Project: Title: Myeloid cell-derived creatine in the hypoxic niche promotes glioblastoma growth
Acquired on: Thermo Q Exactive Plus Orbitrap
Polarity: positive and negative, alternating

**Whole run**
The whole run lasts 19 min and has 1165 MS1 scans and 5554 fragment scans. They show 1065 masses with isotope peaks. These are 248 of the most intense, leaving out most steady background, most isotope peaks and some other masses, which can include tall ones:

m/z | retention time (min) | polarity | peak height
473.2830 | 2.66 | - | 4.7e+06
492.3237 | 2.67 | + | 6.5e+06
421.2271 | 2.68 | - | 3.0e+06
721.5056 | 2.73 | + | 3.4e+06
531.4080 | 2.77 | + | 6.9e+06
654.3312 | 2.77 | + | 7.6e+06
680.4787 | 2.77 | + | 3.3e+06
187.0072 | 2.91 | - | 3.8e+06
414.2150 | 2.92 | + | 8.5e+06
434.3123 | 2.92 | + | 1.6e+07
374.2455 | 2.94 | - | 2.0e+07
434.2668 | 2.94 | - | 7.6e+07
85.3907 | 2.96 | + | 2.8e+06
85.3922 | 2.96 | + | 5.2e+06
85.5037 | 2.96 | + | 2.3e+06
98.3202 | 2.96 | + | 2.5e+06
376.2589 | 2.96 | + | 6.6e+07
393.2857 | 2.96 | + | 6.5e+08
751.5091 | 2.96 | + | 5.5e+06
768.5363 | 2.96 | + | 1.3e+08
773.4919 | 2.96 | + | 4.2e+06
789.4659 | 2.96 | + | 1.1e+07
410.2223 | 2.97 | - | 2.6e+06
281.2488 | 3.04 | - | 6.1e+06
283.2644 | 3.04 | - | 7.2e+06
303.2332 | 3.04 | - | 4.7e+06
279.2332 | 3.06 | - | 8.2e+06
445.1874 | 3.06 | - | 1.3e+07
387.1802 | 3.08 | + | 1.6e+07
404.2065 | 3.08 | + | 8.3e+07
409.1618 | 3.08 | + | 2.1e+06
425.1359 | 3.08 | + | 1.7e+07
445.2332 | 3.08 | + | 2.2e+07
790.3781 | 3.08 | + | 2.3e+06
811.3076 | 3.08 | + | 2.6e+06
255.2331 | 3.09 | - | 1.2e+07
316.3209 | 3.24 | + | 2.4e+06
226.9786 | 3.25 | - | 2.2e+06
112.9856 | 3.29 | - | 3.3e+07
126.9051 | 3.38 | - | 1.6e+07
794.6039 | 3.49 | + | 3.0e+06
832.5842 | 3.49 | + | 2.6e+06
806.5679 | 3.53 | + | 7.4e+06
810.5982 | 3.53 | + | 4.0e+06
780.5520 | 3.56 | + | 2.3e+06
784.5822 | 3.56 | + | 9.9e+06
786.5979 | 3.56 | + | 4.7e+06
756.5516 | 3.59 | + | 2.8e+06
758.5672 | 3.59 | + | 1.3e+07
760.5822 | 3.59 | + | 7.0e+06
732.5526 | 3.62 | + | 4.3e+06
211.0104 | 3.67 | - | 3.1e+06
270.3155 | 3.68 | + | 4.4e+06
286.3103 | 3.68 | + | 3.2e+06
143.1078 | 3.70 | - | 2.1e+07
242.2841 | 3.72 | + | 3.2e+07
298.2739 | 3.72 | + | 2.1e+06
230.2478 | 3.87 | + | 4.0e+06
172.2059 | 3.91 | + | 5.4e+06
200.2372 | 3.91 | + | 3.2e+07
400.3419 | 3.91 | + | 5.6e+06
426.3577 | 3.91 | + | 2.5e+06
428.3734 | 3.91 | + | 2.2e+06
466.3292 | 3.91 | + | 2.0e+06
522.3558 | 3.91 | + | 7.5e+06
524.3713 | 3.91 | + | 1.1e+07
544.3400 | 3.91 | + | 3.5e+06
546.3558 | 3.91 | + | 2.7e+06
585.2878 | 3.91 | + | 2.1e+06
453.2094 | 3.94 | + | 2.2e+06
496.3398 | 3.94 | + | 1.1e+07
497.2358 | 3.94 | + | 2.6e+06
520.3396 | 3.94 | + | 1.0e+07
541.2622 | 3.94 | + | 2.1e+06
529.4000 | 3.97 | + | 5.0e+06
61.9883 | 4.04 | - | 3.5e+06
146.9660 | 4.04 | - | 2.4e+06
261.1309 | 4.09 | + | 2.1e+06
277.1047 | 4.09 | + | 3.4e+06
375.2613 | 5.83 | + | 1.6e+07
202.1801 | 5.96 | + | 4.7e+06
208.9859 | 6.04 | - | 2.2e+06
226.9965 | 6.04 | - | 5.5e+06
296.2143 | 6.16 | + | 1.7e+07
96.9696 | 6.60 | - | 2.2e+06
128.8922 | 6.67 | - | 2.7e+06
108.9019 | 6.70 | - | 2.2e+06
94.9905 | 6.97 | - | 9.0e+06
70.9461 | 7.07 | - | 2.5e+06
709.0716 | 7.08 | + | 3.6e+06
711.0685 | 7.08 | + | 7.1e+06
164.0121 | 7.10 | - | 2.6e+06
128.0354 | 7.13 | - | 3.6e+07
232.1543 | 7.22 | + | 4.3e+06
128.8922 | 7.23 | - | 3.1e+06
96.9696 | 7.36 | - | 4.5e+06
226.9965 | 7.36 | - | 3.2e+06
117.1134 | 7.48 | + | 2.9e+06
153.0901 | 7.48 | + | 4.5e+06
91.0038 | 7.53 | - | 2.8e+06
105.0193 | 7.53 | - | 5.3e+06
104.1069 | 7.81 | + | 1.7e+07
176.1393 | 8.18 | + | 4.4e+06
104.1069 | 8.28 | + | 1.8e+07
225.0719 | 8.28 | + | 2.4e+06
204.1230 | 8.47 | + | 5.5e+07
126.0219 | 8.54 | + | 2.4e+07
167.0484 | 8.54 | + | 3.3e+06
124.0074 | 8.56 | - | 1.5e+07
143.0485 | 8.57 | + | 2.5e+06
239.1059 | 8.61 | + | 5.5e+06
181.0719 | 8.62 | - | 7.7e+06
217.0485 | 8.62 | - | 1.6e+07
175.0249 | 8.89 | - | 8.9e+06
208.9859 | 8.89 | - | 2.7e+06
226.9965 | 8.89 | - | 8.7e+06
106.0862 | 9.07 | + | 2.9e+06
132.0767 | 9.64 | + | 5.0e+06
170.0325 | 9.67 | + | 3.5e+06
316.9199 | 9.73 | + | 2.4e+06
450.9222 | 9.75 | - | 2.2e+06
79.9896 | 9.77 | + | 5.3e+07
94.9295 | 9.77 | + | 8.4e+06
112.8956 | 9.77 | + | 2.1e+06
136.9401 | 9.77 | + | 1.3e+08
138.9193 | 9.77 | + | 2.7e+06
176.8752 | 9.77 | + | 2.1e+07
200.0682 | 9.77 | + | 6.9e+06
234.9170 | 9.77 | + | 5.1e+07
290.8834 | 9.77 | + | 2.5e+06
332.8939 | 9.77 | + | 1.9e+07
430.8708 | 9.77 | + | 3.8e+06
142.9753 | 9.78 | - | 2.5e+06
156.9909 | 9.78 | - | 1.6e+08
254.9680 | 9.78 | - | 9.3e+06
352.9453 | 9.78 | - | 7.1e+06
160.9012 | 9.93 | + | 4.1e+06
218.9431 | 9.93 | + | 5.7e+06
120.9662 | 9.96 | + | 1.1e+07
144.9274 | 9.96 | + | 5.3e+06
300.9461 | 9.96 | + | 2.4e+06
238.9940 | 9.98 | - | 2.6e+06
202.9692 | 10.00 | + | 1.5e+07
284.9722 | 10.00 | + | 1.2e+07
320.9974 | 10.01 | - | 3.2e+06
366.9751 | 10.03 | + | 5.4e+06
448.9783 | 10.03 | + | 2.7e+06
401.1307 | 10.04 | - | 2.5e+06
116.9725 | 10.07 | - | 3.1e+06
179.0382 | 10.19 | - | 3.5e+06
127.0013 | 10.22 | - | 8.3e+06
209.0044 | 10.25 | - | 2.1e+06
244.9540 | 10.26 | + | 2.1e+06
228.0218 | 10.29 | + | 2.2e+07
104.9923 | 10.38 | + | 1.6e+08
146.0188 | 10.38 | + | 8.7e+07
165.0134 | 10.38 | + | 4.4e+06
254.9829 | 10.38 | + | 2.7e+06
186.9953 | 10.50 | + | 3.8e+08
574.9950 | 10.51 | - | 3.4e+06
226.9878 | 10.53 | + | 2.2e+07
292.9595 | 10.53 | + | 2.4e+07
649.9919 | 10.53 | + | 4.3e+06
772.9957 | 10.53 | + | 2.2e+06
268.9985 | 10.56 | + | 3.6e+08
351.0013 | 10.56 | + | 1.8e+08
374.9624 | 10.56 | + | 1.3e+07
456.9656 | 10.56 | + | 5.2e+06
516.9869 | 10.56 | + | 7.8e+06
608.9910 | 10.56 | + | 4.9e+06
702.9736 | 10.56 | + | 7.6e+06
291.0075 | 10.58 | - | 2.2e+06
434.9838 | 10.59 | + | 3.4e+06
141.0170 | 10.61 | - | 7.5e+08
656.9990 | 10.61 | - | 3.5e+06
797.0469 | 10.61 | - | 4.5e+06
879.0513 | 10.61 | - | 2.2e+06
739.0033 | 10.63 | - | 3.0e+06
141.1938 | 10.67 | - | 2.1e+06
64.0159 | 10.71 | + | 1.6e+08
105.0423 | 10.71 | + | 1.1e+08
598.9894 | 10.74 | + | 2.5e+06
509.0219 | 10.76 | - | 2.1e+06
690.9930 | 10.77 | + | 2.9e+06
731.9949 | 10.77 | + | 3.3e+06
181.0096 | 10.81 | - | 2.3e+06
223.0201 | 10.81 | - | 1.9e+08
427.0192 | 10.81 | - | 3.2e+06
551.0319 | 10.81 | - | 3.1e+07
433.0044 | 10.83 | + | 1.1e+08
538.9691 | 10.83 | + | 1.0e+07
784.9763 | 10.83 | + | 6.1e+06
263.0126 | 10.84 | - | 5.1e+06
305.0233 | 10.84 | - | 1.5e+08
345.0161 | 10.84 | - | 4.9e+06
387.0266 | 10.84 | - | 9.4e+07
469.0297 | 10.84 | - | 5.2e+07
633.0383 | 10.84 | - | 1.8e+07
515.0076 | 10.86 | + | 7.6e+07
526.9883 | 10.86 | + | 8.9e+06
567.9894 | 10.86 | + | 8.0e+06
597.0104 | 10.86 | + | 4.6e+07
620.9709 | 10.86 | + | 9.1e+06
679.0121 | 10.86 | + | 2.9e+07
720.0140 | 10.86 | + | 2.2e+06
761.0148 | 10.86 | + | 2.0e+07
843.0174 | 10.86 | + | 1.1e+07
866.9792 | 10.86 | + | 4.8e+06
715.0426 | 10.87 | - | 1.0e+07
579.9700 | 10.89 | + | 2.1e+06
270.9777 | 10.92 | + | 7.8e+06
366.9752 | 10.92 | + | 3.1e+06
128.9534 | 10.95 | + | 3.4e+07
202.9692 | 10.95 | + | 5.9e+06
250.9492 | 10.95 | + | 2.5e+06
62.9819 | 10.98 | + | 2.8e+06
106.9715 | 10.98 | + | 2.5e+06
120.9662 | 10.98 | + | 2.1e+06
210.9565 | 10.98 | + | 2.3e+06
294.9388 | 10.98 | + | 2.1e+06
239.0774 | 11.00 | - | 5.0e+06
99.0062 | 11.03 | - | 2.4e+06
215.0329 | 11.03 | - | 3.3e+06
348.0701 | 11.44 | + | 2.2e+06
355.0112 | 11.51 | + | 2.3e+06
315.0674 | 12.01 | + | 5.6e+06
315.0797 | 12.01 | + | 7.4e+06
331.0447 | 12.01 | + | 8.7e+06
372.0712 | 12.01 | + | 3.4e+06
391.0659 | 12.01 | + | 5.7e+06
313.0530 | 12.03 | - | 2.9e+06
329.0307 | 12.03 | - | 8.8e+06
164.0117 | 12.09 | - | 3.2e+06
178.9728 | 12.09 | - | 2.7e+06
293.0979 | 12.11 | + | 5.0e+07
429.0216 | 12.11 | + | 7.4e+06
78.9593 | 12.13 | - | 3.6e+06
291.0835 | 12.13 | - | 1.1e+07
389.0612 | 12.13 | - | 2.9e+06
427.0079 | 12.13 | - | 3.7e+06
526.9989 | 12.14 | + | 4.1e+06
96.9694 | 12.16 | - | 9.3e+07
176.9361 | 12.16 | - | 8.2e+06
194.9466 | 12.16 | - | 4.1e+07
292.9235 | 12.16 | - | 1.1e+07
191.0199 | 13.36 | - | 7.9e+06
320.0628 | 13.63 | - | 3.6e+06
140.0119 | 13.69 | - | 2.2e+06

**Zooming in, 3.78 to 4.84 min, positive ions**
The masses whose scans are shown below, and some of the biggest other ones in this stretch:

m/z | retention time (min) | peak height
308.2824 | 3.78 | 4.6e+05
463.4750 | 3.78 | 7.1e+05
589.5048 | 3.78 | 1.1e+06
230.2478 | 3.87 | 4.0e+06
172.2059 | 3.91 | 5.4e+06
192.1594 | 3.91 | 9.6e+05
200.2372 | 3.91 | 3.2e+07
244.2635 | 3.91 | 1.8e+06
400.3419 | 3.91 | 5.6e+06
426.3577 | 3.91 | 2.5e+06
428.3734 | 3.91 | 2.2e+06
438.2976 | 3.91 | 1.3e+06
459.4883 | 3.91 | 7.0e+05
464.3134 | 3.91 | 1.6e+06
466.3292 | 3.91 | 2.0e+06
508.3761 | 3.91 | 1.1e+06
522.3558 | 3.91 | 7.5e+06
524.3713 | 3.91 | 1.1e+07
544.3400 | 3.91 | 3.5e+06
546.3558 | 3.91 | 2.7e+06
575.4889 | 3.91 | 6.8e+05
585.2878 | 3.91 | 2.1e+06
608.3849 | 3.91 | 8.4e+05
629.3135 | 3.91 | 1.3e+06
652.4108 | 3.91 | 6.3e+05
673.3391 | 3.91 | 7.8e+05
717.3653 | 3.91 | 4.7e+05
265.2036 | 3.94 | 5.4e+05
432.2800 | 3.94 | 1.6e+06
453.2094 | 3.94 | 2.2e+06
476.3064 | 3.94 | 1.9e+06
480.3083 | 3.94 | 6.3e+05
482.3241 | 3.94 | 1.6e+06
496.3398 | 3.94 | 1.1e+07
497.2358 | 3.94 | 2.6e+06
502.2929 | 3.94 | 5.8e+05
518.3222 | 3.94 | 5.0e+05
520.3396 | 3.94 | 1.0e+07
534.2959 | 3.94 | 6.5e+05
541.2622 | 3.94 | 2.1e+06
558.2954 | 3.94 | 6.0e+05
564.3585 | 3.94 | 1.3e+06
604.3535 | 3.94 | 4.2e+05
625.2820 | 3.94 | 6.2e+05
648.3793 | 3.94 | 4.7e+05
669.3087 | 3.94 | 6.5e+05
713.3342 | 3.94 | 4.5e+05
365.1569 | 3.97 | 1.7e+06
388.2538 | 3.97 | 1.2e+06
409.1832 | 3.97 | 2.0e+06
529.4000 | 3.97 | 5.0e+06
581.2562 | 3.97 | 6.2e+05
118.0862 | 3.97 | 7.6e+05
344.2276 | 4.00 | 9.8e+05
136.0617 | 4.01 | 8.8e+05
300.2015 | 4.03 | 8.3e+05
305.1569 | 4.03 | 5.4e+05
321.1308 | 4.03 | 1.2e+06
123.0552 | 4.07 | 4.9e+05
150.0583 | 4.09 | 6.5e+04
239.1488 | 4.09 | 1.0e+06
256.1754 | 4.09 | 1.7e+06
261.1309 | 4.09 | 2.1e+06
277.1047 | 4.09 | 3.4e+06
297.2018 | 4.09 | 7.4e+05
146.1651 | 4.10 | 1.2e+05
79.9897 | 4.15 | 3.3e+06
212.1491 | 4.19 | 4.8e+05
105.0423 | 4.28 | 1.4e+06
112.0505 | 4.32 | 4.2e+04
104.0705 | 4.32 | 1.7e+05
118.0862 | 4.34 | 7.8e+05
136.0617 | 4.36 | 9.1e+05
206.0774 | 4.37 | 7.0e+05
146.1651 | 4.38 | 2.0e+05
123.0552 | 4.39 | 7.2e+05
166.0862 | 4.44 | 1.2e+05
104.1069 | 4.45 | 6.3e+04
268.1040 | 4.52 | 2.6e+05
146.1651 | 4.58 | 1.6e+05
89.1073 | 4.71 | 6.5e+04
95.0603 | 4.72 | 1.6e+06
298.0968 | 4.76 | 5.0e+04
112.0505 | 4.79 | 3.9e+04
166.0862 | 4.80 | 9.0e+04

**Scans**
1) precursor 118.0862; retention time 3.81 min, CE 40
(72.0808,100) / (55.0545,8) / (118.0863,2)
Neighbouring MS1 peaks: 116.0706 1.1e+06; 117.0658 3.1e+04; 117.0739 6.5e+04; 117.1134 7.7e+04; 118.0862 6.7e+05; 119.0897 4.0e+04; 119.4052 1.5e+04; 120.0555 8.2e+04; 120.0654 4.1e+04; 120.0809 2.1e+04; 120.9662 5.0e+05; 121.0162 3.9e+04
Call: Ion formula C5H12NO2+; adduct and structure open. Confidence 1.00.
Assigned peaks:
55.0545 C4H7+ (CH5NO2 lost)
72.0808 C4H10N+ (CH2O2 lost)
118.0863 C5H12NO2+ (precursor)

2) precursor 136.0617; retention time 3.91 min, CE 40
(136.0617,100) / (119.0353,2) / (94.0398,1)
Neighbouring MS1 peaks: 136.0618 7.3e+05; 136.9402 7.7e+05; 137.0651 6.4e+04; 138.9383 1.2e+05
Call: Ion formula C5H6N5+; adduct and structure open. Confidence 1.00.
Assigned peaks:
94.0398 C4H4N3+ (CH2N2 lost)
119.0353 C5H3N4+ (NH3 lost)
136.0617 C5H6N5+ (precursor)

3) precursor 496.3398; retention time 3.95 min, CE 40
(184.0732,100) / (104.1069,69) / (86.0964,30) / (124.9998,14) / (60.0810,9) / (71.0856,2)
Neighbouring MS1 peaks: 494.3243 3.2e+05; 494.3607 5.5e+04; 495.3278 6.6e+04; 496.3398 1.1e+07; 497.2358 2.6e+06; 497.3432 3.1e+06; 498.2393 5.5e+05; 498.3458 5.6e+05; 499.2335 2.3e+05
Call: Fragments are those of a lysophosphatidylcholine. Mass fits LPC 16:0, C24H50NO7P, as [M+H]+.
Assigned peaks:
60.0810 C3H10N+
86.0964 C5H12N+
104.1069 C5H14NO+
124.9998 C2H6O4P+
184.0732 C5H15NO4P+

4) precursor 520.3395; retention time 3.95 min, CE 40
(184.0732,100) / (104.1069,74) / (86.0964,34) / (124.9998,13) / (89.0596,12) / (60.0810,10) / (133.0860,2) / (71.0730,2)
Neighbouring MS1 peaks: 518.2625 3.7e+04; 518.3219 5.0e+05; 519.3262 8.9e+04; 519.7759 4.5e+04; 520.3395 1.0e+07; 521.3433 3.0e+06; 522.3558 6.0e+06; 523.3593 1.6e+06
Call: Level 3: LPC 18:2 | C26H50NO7P | [M+H]+.
Assigned peaks:
60.0810 C3H10N+
86.0964 C5H12N+
104.1069 C5H14NO+
124.9998 C2H6O4P+
184.0732 C5H15NO4P+

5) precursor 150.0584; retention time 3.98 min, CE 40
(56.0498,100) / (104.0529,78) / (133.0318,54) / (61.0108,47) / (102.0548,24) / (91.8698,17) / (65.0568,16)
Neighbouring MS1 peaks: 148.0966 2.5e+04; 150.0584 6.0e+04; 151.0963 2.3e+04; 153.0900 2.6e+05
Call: Methionine, C5H11NO2S, [M+H]+, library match (level 2). SMILES CSCCC(N)C(=O)O.
Assigned peaks:
56.0498 C3H6N+ (C2H6O2S lost)
61.0108 C2H5S+ (C3H7NO2 lost)
102.0548 C4H8NO2+ (CH4S lost)
104.0529 C4H10NS+ (CH2O2 lost)
133.0318 C5H9O2S+ (NH3 lost)

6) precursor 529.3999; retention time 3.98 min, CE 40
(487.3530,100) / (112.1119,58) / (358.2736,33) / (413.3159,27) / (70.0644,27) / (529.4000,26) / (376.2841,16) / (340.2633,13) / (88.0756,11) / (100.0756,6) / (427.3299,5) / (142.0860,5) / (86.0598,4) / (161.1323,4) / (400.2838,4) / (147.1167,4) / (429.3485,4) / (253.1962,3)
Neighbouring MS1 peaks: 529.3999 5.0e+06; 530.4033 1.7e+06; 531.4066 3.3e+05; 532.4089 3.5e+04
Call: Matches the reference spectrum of Rocuronium. Formula C32H53N2O4, ion [M]+, structure C=CC[N+]1(C2CC3C4CCC5CC(O)C(N6CCOCC6)CC5(C)C4CCC3(C)C2OC(C)=O)CCCC1.
Assigned peaks:
70.0644 C4H8N+ pyrrolinium (proline/pyrrolidine immonium)
86.0598 C4H8NO+ (piece *N1CCOCC1)
88.0756 C4H10NO+ (piece *N1CCOCC1)
100.0756 C5H10NO+ methylene-morpholinium
112.1119 C7H14N+
142.0860 C7H12NO2+
147.1167 C11H15+
161.1323 C12H17+
340.2633 C23H34NO+ (C9H19NO3 lost)
358.2736 C23H36NO2+ (C9H17NO2 lost)
376.2841 C23H38NO3+ (C9H15NO lost)
400.2838 C25H38NO3+ (C7H15NO lost)
413.3159 C26H41N2O2+ (C6H12O2 lost)
429.3485 C27H45N2O2+ (C5H8O2 lost)
487.3530 C29H47N2O4+ (C3H6 lost)
529.4000 C32H53N2O4+ (precursor)

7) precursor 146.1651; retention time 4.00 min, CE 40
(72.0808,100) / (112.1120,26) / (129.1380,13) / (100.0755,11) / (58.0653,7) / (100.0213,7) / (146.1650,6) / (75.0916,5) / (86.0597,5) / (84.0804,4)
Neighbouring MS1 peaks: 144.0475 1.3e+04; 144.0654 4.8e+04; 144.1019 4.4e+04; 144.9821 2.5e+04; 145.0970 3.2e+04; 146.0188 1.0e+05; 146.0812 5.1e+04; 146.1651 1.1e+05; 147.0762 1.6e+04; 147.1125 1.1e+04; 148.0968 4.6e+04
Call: [M+H]+ of spermidine (C7H19N3); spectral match. NCCCCNCCCN.
Assigned peaks:
58.0653 C3H8N+ (C4H12N2 lost)
72.0808 C4H10N+ (piece *CCCCN)
75.0916 C3H11N2+ (C4H9N lost)
129.1380 C7H17N2+ (NH3 lost)
146.1650 C7H20N3+ (precursor)

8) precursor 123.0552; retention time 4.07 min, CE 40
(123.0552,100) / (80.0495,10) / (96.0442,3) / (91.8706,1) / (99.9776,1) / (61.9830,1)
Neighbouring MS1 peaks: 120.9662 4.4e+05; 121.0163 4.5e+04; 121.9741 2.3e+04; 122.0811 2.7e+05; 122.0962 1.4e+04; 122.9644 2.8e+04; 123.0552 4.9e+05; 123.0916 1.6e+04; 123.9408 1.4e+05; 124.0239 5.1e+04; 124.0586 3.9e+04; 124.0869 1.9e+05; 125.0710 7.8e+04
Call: Likely formula C6H6N2O ([M+H]+, ion C6H7N2O+). Confidence 0.93.
Assigned peaks:
80.0495 C5H6N+ (HNCO lost)
96.0442 C5H6NO+ (HCN lost)
123.0552 C6H7N2O+ (precursor)
Chance of each structure for C6H6N2O [M+H]+:
Nicotinamide, NC(=O)c1cccnc1, p=0.48
Isonicotinamide, NC(=O)c1ccncc1, p=0.36
other, p=0.16

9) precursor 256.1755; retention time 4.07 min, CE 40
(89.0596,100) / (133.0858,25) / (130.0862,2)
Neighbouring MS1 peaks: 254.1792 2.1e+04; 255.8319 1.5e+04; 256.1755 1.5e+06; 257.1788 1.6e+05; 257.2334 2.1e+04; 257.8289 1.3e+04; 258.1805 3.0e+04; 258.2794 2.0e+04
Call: [M+NH4]+ of C10H22O6, probably pentaethylene glycol, OCCOCCOCCOCCOCCO. Confidence 0.71.
Assigned peaks:
89.0596 C4H9O2+ (piece *CCOCCO)
133.0858 C6H13O3+ (piece *CCOCCOCCO)
Chance of each structure for C10H22O6 [M+NH4]+:
pentaethylene glycol, OCCOCCOCCOCCOCCO, p=0.71
other, p=0.29

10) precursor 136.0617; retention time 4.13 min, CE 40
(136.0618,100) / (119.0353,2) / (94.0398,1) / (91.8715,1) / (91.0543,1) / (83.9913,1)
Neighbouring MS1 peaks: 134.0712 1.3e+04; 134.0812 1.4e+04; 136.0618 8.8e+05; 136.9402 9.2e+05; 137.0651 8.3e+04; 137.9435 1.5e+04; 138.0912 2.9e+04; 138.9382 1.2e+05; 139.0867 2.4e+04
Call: Ion formula C5H6N5+; adduct and structure open. Confidence 1.00.
Assigned peaks:
94.0398 C4H4N3+ (CH2N2 lost)
119.0353 C5H3N4+ (NH3 lost)
136.0618 C5H6N5+ (precursor)

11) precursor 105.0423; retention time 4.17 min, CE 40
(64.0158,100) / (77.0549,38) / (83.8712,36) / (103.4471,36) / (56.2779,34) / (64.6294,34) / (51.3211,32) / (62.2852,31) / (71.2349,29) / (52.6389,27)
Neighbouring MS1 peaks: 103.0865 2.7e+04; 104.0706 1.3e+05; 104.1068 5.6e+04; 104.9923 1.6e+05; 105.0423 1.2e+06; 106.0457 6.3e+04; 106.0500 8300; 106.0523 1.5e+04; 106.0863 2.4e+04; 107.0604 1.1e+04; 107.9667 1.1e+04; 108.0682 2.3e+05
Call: Best ion formula, uncertain: C4H6N2Na+. Much of the strong signal is not assigned to this ion.

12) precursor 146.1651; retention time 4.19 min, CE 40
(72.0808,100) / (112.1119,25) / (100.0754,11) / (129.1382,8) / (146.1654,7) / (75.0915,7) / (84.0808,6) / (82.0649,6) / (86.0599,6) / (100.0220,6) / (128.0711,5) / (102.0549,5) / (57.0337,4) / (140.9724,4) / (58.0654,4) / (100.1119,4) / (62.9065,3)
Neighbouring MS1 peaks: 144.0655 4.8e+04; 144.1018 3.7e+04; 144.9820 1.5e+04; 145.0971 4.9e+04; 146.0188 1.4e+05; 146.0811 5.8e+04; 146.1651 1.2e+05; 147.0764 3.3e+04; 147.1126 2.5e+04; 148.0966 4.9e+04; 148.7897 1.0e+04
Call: Neutral formula C7H19N3 ([M+H]+); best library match spermidine, SMILES C(CCCN)NCCCN.
Assigned peaks:
58.0654 C3H8N+ (C4H12N2 lost)
72.0808 C4H10N+ (piece *CCCCN)
75.0915 C3H11N2+ (C4H9N lost)
129.1382 C7H17N2+ (NH3 lost)
146.1654 C7H20N3+ (precursor)

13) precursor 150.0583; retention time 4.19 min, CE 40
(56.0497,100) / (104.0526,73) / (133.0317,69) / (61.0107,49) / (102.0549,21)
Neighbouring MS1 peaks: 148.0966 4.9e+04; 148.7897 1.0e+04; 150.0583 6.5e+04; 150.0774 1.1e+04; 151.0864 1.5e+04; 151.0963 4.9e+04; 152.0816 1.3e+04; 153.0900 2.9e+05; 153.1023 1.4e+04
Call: C5H11NO2S, seen as [M+H]+. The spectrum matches Methionine, CSCCC(N)C(=O)O (MSI level 2).
Assigned peaks:
56.0497 C3H6N+ (C2H6O2S lost)
61.0107 C2H5S+ (C3H7NO2 lost)
102.0549 C4H8NO2+ (CH4S lost)
104.0526 C4H10NS+ (CH2O2 lost)
133.0317 C5H9O2S+ (NH3 lost)

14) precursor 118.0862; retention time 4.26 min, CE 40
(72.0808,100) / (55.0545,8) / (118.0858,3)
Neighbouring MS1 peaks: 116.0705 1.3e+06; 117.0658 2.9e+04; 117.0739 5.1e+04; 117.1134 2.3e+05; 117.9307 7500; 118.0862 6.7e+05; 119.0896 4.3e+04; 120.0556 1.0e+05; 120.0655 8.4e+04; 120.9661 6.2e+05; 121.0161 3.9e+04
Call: Ion formula C5H12NO2+; adduct and structure open. Confidence 1.00. Likely class: Carboxylic acids and derivatives.
Assigned peaks:
55.0545 C4H7+ (CH5NO2 lost)
72.0808 C4H10N+ (CH2O2 lost)
118.0858 C5H12NO2+ (precursor)

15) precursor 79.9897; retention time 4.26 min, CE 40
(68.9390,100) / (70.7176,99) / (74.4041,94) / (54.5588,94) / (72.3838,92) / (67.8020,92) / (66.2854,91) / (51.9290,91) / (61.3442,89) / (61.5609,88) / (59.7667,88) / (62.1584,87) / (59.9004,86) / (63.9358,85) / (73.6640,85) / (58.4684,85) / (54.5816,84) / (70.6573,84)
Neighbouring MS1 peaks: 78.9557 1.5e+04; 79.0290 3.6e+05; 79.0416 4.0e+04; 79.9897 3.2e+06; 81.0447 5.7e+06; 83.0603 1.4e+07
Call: Likely inorganic or metal-containing ion. Confidence 0.65.

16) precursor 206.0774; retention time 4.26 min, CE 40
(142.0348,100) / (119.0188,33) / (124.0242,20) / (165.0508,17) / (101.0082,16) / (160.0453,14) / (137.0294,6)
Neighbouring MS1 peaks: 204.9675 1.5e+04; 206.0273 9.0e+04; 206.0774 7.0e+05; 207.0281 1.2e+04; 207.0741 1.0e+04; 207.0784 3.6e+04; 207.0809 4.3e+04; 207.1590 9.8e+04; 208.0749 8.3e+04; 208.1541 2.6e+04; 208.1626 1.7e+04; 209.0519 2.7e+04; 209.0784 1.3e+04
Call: Reads as magnesium adduct ion (MgC8H12N3O2+). Confidence 0.76.

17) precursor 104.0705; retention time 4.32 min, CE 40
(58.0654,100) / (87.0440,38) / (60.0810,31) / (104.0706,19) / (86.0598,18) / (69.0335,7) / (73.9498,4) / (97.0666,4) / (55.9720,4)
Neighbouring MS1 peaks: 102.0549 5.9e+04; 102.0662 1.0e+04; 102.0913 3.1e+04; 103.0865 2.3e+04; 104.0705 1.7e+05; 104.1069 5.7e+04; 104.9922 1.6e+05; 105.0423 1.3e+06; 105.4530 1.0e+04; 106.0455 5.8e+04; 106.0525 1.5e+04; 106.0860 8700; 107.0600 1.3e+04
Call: Likely formula C4H9NO2 ([M+H]+, ion C4H10NO2+). Confidence 0.87.
Assigned peaks:
58.0654 C3H8N+ (CH2O2 lost)
60.0810 C3H10N+ (CO2 lost)
69.0335 C4H5O+ (H2O + NH3 lost)
86.0598 C4H8NO+ (H2O lost)
87.0440 C4H7O2+ (NH3 lost)
104.0706 C4H10NO2+ (precursor)

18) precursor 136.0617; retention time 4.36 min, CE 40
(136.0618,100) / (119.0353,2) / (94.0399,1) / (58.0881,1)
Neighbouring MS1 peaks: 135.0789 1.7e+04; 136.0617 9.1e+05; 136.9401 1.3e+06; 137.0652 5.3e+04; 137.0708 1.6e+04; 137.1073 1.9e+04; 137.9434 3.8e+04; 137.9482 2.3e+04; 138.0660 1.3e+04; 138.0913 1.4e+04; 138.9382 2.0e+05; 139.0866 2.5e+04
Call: Ion formula C5H6N5+; adduct and structure open. Confidence 1.00.
Assigned peaks:
94.0399 C4H4N3+ (CH2N2 lost)
119.0353 C5H3N4+ (NH3 lost)
136.0618 C5H6N5+ (precursor)

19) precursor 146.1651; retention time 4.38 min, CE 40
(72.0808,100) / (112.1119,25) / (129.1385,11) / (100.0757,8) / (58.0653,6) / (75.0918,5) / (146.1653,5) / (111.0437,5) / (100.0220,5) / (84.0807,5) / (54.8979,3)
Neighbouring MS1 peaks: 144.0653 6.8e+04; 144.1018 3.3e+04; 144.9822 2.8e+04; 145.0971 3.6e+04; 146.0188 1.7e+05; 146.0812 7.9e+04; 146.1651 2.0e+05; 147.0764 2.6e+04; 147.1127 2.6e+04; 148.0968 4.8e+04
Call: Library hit: spermidine; C7H19N3; [M+H]+; C(CCCN)NCCCN.
Assigned peaks:
58.0653 C3H8N+ (C4H12N2 lost)
72.0808 C4H10N+ (piece *CCCCN)
75.0918 C3H11N2+ (C4H9N lost)
129.1385 C7H17N2+ (NH3 lost)
146.1653 C7H20N3+ (precursor)

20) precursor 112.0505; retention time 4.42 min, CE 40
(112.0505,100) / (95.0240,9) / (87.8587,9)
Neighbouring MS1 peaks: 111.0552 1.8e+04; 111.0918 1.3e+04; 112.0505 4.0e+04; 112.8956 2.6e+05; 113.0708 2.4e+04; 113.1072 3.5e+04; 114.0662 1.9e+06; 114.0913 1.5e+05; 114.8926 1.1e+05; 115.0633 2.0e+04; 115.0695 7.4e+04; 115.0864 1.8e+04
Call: Likely formula C4H5N3O ([M+H]+, ion C4H6N3O+). A better scan would help confirm this. Confidence 0.84.
Assigned peaks:
95.0240 C4H3N2O+ (NH3 lost)
112.0505 C4H6N3O+ (precursor)
Chance of each structure for C4H5N3O [M+H]+:
Cytosine, N=c1ccnc(O)[nH]1, p=0.25
other, p=0.75

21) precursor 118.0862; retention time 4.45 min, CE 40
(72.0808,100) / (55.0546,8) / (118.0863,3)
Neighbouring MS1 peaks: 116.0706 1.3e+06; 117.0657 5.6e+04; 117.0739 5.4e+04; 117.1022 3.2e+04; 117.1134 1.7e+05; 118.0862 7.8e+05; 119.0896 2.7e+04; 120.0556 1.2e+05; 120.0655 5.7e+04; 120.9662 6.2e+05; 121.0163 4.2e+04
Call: Ion formula C5H12NO2+; adduct and structure open. Confidence 1.00.
Assigned peaks:
55.0546 C4H7+ (CH5NO2 lost)
72.0808 C4H10N+ (CH2O2 lost)
118.0863 C5H12NO2+ (precursor)

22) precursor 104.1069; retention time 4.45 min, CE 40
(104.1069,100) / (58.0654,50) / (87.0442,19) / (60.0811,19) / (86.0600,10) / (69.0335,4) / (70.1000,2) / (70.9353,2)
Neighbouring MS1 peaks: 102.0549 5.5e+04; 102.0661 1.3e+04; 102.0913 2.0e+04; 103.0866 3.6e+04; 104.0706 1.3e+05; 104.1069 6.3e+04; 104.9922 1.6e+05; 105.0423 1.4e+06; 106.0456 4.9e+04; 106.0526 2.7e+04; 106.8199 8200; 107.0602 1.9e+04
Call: [M]+ of C5H14NO; best candidate, uncertain: Choline, C[N+](C)(C)CCO. Confidence 0.59. The spectrum may be mixed.
Assigned peaks:
58.0654 C3H8N+ (C2H6O lost)
60.0811 C3H10N+ (C2H4O lost)
104.1069 C5H14NO+ (precursor)
Chance of each structure for C5H14NO [M]+:
Choline, C[N+](C)(C)CCO, p=0.59
other, p=0.41

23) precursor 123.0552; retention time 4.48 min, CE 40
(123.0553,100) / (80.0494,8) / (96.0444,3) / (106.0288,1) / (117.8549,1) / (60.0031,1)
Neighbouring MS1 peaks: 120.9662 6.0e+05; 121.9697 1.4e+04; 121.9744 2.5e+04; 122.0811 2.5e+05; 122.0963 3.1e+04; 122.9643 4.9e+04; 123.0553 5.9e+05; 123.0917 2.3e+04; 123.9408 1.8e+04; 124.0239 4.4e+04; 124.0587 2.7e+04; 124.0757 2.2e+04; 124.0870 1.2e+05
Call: Nicotinamide, NC(=O)c1cccnc1; C6H6N2O, [M+H]+. No standard was run. Confidence 0.90.
Assigned peaks:
80.0494 C5H6N+ (HNCO lost)
96.0444 C5H6NO+ (HCN lost)
106.0288 C6H4NO+ (NH3 lost)
123.0553 C6H7N2O+ (precursor)
Chance of each structure for C6H6N2O [M+H]+:
Nicotinamide, NC(=O)c1cccnc1, p=0.90
other, p=0.10

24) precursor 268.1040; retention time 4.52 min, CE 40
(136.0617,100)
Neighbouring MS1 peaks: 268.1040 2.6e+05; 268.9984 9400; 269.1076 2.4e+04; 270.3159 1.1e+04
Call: Ion formula C10H14N5O4+; adduct and structure open. Confidence 0.98.
Assigned peaks:
136.0617 C5H6N5+ (C5H8O4 lost)
Chance of each structure for C10H13N5O4 [M+H]+:
2-(hydroxymethyl)-5-(2-imino-1H-purin-9-yl)oxolane-3,4-diol, N=c1nc2c(c[nH]1)ncn2C1OC(CO)C(O)C1O, p=0.12
Adenosine, Nc1ncnc2c1ncn2C1OC(CO)C(O)C1O, p=0.08
2-(6-aminopurin-9-yl)oxane-3,4,5-triol, Nc1ncnc2c1ncn2C1OCC(O)C(O)C1O, p=0.04
Nc1nncc2c1ncn2C1OC(CO)C(O)C1O, p=0.04
other, p=0.72

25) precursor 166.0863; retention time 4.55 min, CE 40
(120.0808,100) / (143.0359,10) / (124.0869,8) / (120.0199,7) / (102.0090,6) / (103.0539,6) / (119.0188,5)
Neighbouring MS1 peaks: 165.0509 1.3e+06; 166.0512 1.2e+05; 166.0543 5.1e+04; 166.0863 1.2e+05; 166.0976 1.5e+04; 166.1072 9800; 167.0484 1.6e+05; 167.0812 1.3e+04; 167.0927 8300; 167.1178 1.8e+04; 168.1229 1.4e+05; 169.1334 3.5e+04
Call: Phenylalanine, NC(Cc1ccccc1)C(=O)O; C9H11NO2, [M+H]+. No standard was run. Confidence 0.91.
Assigned peaks:
103.0539 C8H7+ (CH5NO2 lost)
120.0808 C8H10N+ phenylalanine immonium
Chance of each structure for C9H11NO2 [M+H]+:
Phenylalanine, NC(Cc1ccccc1)C(=O)O, p=0.91
other, p=0.09

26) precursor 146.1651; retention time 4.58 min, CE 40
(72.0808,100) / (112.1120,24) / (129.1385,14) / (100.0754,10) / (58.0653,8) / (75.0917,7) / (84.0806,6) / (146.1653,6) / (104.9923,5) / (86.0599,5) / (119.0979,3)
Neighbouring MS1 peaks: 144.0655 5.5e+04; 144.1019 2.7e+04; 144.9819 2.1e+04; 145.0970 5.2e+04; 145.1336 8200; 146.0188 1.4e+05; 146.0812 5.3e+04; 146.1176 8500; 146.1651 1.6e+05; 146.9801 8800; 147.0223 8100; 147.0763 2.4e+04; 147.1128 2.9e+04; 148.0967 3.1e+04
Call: spermidine, C7H19N3, [M+H]+, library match (level 2). SMILES C(CCCN)NCCCN.
Assigned peaks:
58.0653 C3H8N+ (C4H12N2 lost)
72.0808 C4H10N+ (piece *CCCCN)
75.0917 C3H11N2+ (C4H9N lost)
129.1385 C7H17N2+ (NH3 lost)
146.1653 C7H20N3+ (precursor)

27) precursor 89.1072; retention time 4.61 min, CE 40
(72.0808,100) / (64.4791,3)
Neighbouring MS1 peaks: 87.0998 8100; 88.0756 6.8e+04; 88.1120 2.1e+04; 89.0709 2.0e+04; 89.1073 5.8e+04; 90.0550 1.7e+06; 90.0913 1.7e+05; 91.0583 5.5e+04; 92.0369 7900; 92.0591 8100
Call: Likely formula C4H12N2 ([M+H]+, ion C4H13N2+). Confidence 0.81. Likely class: Organonitrogen compounds. A better scan would help confirm this.
Assigned peaks:
72.0808 C4H10N+ (NH3 lost)
Chance of each structure for C4H12N2 [M+H]+:
Putrescine, NCCCCN, p=0.34
other, p=0.66

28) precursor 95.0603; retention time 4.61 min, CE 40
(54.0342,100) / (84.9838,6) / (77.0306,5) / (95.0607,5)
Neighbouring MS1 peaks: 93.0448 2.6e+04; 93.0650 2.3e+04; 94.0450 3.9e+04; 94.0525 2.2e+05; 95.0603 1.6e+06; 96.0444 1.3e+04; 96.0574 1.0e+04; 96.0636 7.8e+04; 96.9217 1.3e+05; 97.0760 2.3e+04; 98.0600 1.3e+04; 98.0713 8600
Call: Ion formula C5H7N2+; adduct and structure open. Confidence 0.99.
Assigned peaks:
54.0342 C3H4N+ (C2H3N lost)
95.0607 C5H7N2+ (precursor)

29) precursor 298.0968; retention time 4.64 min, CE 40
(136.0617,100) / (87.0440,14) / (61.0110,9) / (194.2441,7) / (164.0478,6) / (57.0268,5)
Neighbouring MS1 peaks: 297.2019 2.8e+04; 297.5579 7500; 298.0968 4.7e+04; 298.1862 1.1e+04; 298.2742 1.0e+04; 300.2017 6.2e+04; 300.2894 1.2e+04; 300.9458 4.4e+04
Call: [M+H]+ of C11H15N5O3S; probably 5'-methylthioadenosine, CSCC1OC(n2cnc3c(N)ncnc32)C(O)C1O or a near isomer. Confidence 0.76.
Assigned peaks:
61.0110 C2H5S+
87.0440 C4H7O2+
136.0617 C5H6N5+ (C6H10O3S lost)
164.0478 C4H10N3O2S+ (C7H6N2O lost)
Chance of each structure for C11H15N5O3S [M+H]+:
5'-methylthioadenosine, CSCC1OC(n2cnc3c(N)ncnc32)C(O)C1O, p=0.22
other, p=0.78

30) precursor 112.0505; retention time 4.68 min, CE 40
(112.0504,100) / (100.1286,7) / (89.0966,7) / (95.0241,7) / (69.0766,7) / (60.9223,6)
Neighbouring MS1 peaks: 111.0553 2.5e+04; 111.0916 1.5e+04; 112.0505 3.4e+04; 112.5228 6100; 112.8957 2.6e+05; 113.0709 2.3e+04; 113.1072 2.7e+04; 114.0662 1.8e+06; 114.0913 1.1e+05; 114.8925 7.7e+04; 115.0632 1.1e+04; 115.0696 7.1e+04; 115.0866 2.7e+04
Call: Best ion formula, uncertain: C4H6N3O+.

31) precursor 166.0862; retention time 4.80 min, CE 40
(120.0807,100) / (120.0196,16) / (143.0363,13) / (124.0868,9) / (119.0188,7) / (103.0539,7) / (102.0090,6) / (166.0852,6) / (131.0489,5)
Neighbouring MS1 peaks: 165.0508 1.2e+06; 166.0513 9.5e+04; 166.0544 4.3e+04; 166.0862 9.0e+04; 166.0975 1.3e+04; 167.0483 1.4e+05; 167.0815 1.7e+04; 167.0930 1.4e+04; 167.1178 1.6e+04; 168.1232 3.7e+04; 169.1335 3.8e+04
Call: Likely formula C9H11NO2 ([M+H]+, ion C9H12NO2+). A better scan would help confirm this. Confidence 0.91. The spectrum may be mixed.
Assigned peaks:
103.0539 C8H7+ (CH5NO2 lost)
120.0196 C7H4O2+•
120.0807 C8H10N+ (CH2O2 lost)
131.0489 C9H7O+ (H2O + NH3 lost)
166.0852 C9H12NO2+ (precursor)
Chance of each structure for C9H11NO2 [M+H]+:
Phenylalanine, NC(Cc1ccccc1)C(=O)O, p=0.32
other, p=0.68

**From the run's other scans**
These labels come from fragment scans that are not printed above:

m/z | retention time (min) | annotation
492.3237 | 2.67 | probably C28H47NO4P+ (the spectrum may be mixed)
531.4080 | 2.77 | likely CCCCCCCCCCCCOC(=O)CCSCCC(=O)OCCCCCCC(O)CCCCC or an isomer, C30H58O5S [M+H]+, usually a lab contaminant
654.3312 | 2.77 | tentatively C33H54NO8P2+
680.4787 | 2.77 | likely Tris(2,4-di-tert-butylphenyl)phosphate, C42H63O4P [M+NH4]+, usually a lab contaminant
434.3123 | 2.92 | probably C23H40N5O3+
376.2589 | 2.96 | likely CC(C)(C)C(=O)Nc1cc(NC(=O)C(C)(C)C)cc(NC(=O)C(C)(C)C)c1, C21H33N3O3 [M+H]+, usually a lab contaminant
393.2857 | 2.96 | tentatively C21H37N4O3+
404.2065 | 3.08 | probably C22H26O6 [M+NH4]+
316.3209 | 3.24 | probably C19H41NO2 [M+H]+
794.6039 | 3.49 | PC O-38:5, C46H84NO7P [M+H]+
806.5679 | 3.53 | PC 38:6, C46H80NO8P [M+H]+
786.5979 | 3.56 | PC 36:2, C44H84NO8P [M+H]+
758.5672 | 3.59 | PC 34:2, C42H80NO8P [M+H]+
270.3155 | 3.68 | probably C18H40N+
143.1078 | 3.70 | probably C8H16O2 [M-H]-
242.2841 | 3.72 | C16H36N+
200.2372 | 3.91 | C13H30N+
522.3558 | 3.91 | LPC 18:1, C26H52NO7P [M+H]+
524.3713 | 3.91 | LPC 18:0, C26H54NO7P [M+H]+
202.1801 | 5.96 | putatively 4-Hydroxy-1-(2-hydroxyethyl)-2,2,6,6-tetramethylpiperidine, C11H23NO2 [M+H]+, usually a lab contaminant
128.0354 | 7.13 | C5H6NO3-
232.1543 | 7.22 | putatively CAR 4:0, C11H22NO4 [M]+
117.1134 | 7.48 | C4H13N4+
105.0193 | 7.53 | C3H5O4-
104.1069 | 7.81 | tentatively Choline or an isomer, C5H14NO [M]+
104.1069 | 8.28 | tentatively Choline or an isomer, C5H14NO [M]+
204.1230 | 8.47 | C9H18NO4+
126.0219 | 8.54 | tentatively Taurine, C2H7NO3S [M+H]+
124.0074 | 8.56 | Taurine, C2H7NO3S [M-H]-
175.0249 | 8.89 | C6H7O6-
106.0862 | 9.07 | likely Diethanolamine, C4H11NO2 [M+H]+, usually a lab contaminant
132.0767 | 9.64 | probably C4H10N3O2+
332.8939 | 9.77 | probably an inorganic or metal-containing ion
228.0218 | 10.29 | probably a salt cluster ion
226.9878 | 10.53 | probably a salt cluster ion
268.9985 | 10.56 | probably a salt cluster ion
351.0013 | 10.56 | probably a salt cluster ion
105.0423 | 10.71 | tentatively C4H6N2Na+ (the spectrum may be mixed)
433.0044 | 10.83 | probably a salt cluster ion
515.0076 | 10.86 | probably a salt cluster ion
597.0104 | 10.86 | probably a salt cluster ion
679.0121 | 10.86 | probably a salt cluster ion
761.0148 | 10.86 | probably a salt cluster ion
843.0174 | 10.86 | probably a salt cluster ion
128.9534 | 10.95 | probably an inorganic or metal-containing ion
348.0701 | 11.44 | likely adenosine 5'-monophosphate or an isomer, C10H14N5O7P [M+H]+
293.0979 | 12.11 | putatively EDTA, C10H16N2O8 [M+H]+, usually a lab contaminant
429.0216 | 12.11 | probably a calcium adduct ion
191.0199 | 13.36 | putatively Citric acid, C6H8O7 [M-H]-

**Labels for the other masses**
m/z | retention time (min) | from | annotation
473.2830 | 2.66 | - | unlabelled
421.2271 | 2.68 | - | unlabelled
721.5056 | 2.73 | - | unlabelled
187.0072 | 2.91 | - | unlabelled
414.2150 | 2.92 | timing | probably [M+K]+ of the molecule that gives 376.2589 (C21H33N3O3), usually a lab contaminant
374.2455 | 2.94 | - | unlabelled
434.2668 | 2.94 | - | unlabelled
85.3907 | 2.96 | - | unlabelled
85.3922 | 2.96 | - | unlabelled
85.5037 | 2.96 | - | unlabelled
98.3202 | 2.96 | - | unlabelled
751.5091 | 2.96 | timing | probably [2M+H]+ of the molecule that gives 376.2589 (C21H33N3O3), usually a lab contaminant
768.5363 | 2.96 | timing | probably [2M+NH4]+ of the molecule that gives 376.2589 (C21H33N3O3), usually a lab contaminant
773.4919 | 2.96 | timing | probably [2M+Na]+ of the molecule that gives 376.2589 (C21H33N3O3), usually a lab contaminant
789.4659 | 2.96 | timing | probably [2M+K]+ of the molecule that gives 376.2589 (C21H33N3O3), usually a lab contaminant
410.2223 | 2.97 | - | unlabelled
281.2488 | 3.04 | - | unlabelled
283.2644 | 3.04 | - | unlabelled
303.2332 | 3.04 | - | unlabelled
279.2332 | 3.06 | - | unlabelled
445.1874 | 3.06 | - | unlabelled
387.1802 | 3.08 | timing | probably [M+H]+ of the molecule that gives 404.2065 (C22H26O6)
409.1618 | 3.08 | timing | probably [M+Na]+ of the molecule that gives 404.2065 (C22H26O6)
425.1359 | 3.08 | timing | probably [M+K]+ of the molecule that gives 404.2065 (C22H26O6)
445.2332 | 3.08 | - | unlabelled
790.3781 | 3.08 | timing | probably [2M+NH4]+ of the molecule that gives 404.2065 (C22H26O6)
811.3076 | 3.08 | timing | probably [2M+K]+ of the molecule that gives 404.2065 (C22H26O6)
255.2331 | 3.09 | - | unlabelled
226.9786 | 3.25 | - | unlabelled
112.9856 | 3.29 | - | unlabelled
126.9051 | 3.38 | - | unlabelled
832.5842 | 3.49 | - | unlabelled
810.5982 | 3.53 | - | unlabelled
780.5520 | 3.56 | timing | probably [M+Na]+ of the molecule that gives 758.5672 (PC 34:2)
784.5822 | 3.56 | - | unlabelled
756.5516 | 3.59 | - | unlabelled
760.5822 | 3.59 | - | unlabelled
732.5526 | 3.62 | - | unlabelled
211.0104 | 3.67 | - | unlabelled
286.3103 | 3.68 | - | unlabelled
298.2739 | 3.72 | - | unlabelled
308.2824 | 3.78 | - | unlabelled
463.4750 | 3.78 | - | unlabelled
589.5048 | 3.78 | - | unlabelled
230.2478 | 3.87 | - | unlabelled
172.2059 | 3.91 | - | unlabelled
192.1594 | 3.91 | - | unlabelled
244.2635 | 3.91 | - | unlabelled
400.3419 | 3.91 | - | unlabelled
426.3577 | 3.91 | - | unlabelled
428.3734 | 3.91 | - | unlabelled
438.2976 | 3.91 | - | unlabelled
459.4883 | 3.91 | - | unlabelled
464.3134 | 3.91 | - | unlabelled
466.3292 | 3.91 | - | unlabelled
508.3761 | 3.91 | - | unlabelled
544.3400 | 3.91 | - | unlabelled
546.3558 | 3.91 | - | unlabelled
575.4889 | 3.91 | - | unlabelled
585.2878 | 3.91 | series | probably an ethoxylated polymer, in a series with steps of C2H4O
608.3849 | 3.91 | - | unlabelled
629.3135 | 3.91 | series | probably an ethoxylated polymer, in a series with steps of C2H4O
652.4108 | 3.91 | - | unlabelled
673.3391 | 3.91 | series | probably an ethoxylated polymer, in a series with steps of C2H4O
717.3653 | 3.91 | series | probably an ethoxylated polymer, in a series with steps of C2H4O
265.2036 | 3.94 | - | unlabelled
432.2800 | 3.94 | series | probably an ethoxylated polymer, in a series with steps of C2H4O
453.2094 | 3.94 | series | probably an ethoxylated polymer, in a series with steps of C2H4O
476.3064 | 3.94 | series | probably an ethoxylated polymer, in a series with steps of C2H4O
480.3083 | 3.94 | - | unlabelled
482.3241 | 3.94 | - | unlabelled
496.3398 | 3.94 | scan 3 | LPC 16:0, C24H50NO7P [M+H]+
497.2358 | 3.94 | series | probably an ethoxylated polymer, in a series with steps of C2H4O
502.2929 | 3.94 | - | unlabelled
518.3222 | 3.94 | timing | probably [M+Na]+ of the molecule that gives 496.3398 (LPC 16:0)
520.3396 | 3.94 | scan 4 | LPC 18:2, C26H50NO7P [M+H]+
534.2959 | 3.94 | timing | probably [M+K]+ of the molecule that gives 496.3398 (LPC 16:0)
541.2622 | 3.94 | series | probably an ethoxylated polymer, in a series with steps of C2H4O
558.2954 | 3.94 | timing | probably [M+K]+ of the molecule that gives 520.3396 (LPC 18:2)
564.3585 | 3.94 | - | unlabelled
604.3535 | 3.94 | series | probably an ethoxylated polymer, in a series with steps of C2H4O
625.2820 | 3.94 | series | probably an ethoxylated polymer, in a series with steps of C2H4O
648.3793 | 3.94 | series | probably an ethoxylated polymer, in a series with steps of C2H4O
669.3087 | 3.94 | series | probably an ethoxylated polymer, in a series with steps of C2H4O
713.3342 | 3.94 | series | probably an ethoxylated polymer, in a series with steps of C2H4O
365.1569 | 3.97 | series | probably an ethoxylated polymer, in a series with steps of C2H4O
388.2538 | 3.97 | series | probably an ethoxylated polymer, in a series with steps of C2H4O
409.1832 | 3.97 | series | probably an ethoxylated polymer, in a series with steps of C2H4O
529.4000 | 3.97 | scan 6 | putatively Rocuronium, C32H53N2O4 [M]+
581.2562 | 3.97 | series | probably an ethoxylated polymer, in a series with steps of C2H4O
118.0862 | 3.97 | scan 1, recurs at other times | C5H12NO2+ (perhaps background, or a peak's tail)
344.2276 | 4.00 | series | probably an ethoxylated polymer, in a series with steps of C2H4O
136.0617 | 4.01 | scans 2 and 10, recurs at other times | C5H6N5+ (perhaps background, or a peak's tail)
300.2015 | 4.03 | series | probably an ethoxylated polymer, in a series with steps of C2H4O
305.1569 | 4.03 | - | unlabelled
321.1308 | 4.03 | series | probably an ethoxylated polymer, in a series with steps of C2H4O
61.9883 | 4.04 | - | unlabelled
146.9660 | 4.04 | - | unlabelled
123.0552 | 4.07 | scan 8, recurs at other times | probably C6H6N2O [M+H]+ (perhaps background, or a peak's tail)
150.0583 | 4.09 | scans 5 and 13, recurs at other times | putatively Methionine, C5H11NO2S [M+H]+ (perhaps background, or a peak's tail)
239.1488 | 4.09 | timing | probably [M+H]+ of the molecule that gives 256.1754 (likely pentaethylene glycol), usually a lab contaminant
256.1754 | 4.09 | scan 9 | likely pentaethylene glycol, C10H22O6 [M+NH4]+, usually a lab contaminant
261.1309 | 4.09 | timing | probably [M+Na]+ of the molecule that gives 256.1754 (likely pentaethylene glycol), usually a lab contaminant
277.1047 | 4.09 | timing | probably [M+K]+ of the molecule that gives 256.1754 (likely pentaethylene glycol), usually a lab contaminant
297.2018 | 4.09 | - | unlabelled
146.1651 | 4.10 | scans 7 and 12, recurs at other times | putatively spermidine, C7H19N3 [M+H]+ (perhaps background, or a peak's tail)
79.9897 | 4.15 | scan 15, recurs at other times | probably an inorganic or metal-containing ion (perhaps background, or a peak's tail)
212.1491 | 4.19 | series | probably an ethoxylated polymer, in a series with steps of C2H4O
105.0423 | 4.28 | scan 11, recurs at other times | tentatively C4H6N2Na+ (the spectrum may be mixed) (perhaps background, or a peak's tail)
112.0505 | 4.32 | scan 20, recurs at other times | probably C4H5N3O [M+H]+ (perhaps background, or a peak's tail)
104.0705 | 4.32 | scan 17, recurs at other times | probably C4H9NO2 [M+H]+ (perhaps background, or a peak's tail)
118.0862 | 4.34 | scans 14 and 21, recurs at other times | C5H12NO2+ (perhaps background, or a peak's tail)
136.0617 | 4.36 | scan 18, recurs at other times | C5H6N5+ (perhaps background, or a peak's tail)
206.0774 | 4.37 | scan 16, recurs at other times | probably a magnesium adduct ion (perhaps background, or a peak's tail)
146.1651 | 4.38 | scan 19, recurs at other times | putatively spermidine, C7H19N3 [M+H]+ (perhaps background, or a peak's tail)
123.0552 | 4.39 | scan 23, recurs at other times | Nicotinamide, C6H6N2O [M+H]+ (perhaps background, or a peak's tail)
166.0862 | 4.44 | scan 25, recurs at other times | Phenylalanine, C9H11NO2 [M+H]+ (perhaps background, or a peak's tail)
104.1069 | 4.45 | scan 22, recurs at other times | tentatively Choline, C5H14NO [M]+ (the spectrum may be mixed) (perhaps background, or a peak's tail)
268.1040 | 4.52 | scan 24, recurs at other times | C10H14N5O4+ (perhaps background, or a peak's tail)
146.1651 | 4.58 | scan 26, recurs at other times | putatively spermidine, C7H19N3 [M+H]+ (perhaps background, or a peak's tail)
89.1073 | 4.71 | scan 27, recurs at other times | probably C4H12N2 [M+H]+ (perhaps background, or a peak's tail)
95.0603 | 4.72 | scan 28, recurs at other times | C5H7N2+ (perhaps background, or a peak's tail)
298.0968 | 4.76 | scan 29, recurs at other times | likely 5'-methylthioadenosine or an isomer, C11H15N5O3S [M+H]+ (perhaps background, or a peak's tail)
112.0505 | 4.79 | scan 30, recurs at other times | tentatively C4H6N3O+ (perhaps background, or a peak's tail)
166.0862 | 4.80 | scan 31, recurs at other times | probably C9H11NO2 [M+H]+ (the spectrum may be mixed) (perhaps background, or a peak's tail)
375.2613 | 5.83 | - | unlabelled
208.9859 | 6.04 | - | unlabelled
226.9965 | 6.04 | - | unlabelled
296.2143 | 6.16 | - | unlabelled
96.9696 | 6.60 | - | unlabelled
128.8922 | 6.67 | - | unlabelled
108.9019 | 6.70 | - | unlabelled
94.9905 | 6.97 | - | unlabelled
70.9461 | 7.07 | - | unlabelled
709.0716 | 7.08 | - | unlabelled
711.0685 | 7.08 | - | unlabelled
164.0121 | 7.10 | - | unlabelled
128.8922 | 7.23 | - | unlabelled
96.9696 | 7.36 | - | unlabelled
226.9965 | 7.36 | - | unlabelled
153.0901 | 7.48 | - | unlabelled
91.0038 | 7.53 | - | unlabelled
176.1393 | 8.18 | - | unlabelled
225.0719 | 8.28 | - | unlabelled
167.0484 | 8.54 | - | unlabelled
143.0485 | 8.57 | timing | probably [M+NH4]+ of the molecule that gives 126.0219 (tentatively Taurine)
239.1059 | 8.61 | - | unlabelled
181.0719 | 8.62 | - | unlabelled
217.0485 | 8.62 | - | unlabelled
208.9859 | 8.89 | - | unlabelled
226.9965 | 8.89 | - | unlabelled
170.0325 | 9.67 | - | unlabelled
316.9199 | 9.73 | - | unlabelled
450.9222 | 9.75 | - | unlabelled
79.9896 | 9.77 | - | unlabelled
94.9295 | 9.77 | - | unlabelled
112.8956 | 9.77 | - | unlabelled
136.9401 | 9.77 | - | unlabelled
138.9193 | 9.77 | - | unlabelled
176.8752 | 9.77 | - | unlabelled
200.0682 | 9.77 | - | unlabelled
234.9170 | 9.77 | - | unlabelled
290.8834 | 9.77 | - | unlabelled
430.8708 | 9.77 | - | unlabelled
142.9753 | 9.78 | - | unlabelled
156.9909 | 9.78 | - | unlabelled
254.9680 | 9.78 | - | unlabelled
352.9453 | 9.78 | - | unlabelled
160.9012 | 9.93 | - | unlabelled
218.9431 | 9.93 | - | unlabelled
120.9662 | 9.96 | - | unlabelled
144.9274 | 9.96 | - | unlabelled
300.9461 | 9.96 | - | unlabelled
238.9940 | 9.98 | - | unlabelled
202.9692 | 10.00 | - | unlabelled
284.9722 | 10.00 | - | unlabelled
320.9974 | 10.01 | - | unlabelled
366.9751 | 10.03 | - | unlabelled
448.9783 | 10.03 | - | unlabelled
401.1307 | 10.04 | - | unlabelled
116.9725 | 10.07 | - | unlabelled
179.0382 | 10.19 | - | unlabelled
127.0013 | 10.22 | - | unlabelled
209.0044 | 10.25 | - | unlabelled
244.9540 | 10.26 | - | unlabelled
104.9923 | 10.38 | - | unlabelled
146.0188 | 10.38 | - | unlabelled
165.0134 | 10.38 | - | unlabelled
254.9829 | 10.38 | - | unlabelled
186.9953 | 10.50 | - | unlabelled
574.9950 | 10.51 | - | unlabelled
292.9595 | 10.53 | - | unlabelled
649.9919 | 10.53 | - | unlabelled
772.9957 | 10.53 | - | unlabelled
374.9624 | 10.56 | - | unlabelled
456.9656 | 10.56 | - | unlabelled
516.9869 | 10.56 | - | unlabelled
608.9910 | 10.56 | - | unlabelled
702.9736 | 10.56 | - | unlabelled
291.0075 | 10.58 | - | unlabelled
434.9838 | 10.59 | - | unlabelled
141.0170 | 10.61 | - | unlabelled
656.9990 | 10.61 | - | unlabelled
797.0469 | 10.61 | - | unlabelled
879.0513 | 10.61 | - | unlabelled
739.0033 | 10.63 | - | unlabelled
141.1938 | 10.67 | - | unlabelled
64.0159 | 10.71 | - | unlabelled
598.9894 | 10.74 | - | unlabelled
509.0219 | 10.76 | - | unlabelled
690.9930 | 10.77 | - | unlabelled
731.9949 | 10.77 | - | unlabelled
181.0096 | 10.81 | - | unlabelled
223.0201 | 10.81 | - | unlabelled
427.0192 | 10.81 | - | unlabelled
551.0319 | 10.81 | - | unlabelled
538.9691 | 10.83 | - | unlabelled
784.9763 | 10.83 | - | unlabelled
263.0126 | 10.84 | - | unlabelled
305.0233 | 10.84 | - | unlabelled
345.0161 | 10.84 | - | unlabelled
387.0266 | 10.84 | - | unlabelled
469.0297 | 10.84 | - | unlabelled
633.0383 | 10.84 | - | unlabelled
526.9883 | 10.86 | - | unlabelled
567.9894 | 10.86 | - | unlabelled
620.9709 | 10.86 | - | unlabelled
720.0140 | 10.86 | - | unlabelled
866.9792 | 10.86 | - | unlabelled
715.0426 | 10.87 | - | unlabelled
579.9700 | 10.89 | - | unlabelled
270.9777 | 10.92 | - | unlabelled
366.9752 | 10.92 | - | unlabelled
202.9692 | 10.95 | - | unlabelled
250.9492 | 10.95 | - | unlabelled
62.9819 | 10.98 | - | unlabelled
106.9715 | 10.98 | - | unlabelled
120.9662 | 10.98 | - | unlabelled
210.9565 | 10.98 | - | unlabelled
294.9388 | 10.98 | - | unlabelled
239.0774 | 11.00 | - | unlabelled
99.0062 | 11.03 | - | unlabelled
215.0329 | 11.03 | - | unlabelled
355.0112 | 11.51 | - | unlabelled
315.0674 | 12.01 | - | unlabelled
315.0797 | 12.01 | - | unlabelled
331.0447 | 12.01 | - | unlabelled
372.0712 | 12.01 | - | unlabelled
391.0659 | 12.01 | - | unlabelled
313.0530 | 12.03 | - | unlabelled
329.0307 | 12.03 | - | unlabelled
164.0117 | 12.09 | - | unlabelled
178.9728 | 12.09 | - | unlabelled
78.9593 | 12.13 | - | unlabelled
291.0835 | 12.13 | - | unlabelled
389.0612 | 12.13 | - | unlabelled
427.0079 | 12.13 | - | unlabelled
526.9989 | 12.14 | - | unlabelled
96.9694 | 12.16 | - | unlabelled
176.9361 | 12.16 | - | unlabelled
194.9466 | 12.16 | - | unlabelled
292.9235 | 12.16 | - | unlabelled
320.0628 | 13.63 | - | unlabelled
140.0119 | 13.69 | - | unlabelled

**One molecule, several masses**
- At 2.96 min, 6 masses probably come from one molecule, likely CC(C)(C)C(=O)Nc1cc(NC(=O)C(C)(C)C)cc(NC(=O)C(C)(C)C)c1 (C21H33N3O3), usually a lab contaminant: 376.2589 [M+H]+, 414.2150 [M+K]+, 751.5091 [2M+H]+, 773.4919 [2M+Na]+, 768.5363 [2M+NH4]+ and 789.4659 [2M+K]+.
- At 3.08 min, 6 masses probably come from one molecule, C22H26O6: 404.2065 [M+NH4]+, 387.1802 [M+H]+, 409.1618 [M+Na]+, 425.1359 [M+K]+, 790.3781 [2M+NH4]+ and 811.3076 [2M+K]+.
- At 3.59 min, 2 masses probably come from one molecule, PC 34:2 (C42H80NO8P): 758.5672 [M+H]+ and 780.5520 [M+Na]+.
- At 3.94 min, 3 masses probably come from one molecule, LPC 16:0 (C24H50NO7P): 496.3398 [M+H]+, 518.3222 [M+Na]+ and 534.2959 [M+K]+.
- At 3.94 min, 2 masses probably come from one molecule, LPC 18:2 (C26H50NO7P): 520.3396 [M+H]+ and 558.2954 [M+K]+.
- At 4.09 min, 4 masses probably come from one molecule, likely pentaethylene glycol (C10H22O6), usually a lab contaminant: 256.1754 [M+NH4]+, 239.1488 [M+H]+, 261.1309 [M+Na]+ and 277.1047 [M+K]+.
- At 8.54 min, 2 masses probably come from one molecule, tentatively Taurine (C2H7NO3S): 126.0219 [M+H]+ and 143.0485 [M+NH4]+.